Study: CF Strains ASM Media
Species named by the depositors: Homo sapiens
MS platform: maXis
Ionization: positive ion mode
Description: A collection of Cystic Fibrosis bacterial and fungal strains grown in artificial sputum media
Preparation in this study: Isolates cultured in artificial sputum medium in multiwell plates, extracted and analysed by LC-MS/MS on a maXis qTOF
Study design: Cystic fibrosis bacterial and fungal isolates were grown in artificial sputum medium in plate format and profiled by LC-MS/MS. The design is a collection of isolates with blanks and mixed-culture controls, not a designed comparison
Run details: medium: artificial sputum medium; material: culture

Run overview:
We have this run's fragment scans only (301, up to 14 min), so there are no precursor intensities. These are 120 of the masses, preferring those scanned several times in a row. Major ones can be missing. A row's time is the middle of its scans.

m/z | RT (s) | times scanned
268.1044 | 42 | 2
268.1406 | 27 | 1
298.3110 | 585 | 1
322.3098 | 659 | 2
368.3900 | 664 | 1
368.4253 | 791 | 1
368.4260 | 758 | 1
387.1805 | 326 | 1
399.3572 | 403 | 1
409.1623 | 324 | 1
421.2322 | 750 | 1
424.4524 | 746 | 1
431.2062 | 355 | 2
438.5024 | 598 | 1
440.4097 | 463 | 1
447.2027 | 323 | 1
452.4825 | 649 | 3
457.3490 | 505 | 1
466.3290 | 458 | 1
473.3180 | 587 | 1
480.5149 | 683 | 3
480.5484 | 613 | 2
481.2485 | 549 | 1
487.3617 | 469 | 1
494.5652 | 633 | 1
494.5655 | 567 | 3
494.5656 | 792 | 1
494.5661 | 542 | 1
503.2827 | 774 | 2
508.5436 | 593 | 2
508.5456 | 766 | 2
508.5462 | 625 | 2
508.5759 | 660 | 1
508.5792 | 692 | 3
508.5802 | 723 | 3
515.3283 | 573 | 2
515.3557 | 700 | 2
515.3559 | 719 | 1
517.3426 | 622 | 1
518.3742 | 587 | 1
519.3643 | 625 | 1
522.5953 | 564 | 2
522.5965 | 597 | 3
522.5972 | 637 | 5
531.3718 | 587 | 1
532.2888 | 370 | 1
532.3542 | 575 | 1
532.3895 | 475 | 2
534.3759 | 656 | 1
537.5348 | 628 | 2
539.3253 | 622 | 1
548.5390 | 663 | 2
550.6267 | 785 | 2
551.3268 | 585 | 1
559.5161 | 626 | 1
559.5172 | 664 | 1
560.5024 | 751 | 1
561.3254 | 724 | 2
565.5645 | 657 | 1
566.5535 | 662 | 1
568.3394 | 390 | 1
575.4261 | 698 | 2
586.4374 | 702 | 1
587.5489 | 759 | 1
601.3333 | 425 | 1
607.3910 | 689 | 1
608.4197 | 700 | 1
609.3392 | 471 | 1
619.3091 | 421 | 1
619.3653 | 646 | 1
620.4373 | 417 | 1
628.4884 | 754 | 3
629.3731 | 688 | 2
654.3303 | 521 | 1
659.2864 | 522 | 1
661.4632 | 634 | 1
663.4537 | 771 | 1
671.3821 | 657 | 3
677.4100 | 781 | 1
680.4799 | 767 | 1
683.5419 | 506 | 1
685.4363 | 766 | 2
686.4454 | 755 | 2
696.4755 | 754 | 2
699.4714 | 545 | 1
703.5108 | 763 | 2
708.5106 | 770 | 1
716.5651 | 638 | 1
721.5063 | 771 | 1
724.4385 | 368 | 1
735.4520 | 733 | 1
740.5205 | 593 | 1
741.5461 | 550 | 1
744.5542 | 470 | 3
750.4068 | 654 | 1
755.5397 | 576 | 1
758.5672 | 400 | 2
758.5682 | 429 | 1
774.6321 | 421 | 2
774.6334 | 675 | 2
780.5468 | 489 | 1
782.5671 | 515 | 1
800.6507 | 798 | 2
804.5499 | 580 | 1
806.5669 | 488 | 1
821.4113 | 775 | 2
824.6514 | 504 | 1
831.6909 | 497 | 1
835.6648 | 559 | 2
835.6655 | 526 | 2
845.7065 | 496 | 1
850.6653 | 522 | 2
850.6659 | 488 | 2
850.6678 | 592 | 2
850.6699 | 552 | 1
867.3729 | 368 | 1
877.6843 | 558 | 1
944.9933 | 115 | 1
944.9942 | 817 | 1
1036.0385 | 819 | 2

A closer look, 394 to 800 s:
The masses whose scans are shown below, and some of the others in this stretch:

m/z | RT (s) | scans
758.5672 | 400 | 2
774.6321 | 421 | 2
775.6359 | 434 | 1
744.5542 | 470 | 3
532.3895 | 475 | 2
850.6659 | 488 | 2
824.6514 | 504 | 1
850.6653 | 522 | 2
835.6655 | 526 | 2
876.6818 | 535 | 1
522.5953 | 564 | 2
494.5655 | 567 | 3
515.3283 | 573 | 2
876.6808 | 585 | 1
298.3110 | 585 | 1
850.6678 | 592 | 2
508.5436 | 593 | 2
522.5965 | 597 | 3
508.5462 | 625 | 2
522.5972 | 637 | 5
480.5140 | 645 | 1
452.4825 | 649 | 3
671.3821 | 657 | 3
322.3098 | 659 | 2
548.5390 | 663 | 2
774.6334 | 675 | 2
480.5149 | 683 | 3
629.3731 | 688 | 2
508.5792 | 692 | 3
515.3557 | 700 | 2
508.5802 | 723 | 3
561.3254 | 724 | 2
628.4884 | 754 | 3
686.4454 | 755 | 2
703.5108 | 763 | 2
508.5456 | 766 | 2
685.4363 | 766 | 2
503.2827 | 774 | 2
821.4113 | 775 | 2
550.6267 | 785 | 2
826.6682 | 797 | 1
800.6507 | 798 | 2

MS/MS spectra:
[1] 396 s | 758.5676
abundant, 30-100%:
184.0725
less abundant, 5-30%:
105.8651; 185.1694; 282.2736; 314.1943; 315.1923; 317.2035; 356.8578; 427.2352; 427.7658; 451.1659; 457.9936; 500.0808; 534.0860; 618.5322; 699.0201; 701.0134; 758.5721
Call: PC 34:2, C42H80NO8P, [M+H]+; phosphatidylcholine by its class-specific fragments.

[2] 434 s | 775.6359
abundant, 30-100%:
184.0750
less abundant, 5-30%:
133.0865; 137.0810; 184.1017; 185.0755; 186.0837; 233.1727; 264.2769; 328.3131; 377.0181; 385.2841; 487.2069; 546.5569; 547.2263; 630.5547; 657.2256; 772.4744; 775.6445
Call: Ion formula probably C43H88N2O7P+.

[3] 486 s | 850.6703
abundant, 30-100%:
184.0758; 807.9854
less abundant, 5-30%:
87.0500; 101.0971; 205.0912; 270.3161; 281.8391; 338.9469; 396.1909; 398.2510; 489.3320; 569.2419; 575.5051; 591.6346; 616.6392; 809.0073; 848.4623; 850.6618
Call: Tentatively the lipid PC O-42:5 (C50H92NO7P, [M+H]+). Confidence 0.57.

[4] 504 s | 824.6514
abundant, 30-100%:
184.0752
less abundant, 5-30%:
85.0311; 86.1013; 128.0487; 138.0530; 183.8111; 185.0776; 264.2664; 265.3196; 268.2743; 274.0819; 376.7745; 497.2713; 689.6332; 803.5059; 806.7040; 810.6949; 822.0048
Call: Level 3: PC O-40:4 | C48H90NO7P | [M+H]+.

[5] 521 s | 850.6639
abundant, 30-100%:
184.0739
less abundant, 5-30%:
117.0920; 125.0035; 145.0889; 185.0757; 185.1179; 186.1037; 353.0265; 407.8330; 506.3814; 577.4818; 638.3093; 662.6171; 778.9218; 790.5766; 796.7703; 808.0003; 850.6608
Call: ether phosphatidylcholine; PC O-42:5; C50H92NO7P; [M+H]+. Only the total of carbons and double bonds is known.

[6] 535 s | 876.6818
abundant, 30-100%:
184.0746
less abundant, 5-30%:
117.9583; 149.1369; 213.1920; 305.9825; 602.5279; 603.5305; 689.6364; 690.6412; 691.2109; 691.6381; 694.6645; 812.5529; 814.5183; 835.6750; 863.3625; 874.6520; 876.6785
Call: Lipid: PC O-44:6 (C52H94NO7P, [M+H]+).

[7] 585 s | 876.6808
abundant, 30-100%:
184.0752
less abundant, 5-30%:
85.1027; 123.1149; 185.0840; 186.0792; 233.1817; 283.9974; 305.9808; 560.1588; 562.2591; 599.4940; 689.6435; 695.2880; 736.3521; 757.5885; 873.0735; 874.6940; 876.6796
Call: Lipid: PC O-44:6 (C52H94NO7P, [M+H]+).

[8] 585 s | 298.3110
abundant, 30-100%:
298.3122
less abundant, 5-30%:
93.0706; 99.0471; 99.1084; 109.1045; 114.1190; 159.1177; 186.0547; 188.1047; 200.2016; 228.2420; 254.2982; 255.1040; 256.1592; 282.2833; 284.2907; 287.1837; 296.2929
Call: Ion formula probably C19H40NO+.

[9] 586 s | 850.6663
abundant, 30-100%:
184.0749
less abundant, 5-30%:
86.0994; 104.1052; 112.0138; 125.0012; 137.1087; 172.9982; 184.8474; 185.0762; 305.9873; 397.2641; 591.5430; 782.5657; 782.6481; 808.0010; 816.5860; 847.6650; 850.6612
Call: Probably PC O-42:5, C50H92NO7P, as [M+H]+. Confidence 0.74.

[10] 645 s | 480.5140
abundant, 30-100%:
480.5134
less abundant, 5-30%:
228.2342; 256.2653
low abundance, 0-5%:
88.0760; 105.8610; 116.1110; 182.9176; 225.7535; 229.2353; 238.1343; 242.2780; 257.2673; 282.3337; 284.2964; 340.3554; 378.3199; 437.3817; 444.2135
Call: Likely formula C32H65NO ([M+H]+, ion C32H66NO+). Confidence 0.91.
Candidates for C32H65NO [M+H]+, with the chance of each: N-hexadecylhexadecanamide, CCCCCCCCCCCCCCCCNC(=O)CCCCCCCCCCCCCCC: 0.38; N-octadecyltetradecanamide, CCCCCCCCCCCCCCCCCCNC(=O)CCCCCCCCCCCCC: 0.20; none of these: 0.42

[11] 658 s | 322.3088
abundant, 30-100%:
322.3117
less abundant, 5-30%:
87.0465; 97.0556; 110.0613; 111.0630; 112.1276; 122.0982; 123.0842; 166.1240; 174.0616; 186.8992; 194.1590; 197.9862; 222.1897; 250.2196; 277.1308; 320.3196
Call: Fragments with one fitting formula: 110.0613 C6H8NO+. No confident formula. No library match.

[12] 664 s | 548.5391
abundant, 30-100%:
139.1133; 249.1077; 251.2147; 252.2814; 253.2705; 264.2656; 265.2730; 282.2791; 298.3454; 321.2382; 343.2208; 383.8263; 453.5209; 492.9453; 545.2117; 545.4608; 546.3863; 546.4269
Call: ceramide; Cer 18:1;O2/18:0; C36H71NO3; [M+H-H2O]+. Double-bond positions are not determined.

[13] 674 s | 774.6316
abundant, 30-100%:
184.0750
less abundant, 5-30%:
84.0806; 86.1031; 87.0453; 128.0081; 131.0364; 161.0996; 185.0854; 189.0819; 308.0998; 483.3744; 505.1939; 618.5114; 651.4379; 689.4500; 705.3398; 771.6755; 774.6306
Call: Fragments with one fitting formula: 87.0453 C4H7O2+, 84.0806 C5H10N+. No confident formula. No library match.

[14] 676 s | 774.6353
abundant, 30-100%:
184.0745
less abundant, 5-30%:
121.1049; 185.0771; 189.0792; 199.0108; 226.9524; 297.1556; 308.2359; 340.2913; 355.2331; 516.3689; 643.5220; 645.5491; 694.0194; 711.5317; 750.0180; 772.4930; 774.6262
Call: Lipid: PC O-36:1 (C44H88NO7P, [M+H]+).

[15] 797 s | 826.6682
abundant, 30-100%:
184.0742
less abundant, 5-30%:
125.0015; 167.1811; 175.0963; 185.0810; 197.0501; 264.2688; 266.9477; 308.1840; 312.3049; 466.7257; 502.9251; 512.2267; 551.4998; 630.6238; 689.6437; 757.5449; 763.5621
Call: Probably PC O-40:3, C48H92NO7P, as [M+H]+. Confidence 0.74.

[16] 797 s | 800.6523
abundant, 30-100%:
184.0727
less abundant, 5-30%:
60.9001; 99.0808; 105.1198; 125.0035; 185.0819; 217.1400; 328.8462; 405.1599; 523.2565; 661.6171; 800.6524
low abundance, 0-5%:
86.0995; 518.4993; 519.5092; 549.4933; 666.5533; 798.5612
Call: [M+H]+ of PC O-38:2, C46H90NO7P (rule-based lipid annotation).

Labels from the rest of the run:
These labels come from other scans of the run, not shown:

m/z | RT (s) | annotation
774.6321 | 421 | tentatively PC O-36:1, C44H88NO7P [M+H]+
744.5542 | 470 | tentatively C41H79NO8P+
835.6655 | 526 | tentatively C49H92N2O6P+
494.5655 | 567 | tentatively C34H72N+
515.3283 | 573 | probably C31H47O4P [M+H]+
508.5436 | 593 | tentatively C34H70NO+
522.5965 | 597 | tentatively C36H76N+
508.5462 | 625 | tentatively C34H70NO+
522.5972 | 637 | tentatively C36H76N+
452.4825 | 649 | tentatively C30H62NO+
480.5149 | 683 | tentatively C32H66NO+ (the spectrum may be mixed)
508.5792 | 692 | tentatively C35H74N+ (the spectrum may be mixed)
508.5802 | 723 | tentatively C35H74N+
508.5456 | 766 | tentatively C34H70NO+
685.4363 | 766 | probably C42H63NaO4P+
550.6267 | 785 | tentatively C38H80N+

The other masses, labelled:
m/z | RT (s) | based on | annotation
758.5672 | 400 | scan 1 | PC 34:2, C42H80NO8P [M+H]+
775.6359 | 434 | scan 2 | tentatively C43H88N2O7P+
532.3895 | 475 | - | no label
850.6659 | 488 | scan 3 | tentatively PC O-42:5, C50H92NO7P [M+H]+
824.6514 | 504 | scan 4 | PC O-40:4, C48H90NO7P [M+H]+
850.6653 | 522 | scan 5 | PC O-42:5, C50H92NO7P [M+H]+
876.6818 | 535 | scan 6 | PC O-44:6, C52H94NO7P [M+H]+
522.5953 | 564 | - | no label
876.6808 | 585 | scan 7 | PC O-44:6, C52H94NO7P [M+H]+
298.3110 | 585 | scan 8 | tentatively C19H40NO+
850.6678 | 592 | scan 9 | likely PC O-42:5, C50H92NO7P [M+H]+
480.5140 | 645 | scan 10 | probably C32H65NO [M+H]+
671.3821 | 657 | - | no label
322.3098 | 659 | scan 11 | no label
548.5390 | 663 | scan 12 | Cer 18:1;O2/18:0, C36H71NO3 [M+H-H2O]+
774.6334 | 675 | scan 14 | PC O-36:1, C44H88NO7P [M+H]+
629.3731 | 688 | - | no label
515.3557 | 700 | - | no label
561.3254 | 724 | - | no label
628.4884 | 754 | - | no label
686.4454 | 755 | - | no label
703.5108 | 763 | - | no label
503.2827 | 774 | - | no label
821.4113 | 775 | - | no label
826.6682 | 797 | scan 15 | likely PC O-40:3, C48H92NO7P [M+H]+
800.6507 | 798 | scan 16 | PC O-38:2, C46H90NO7P [M+H]+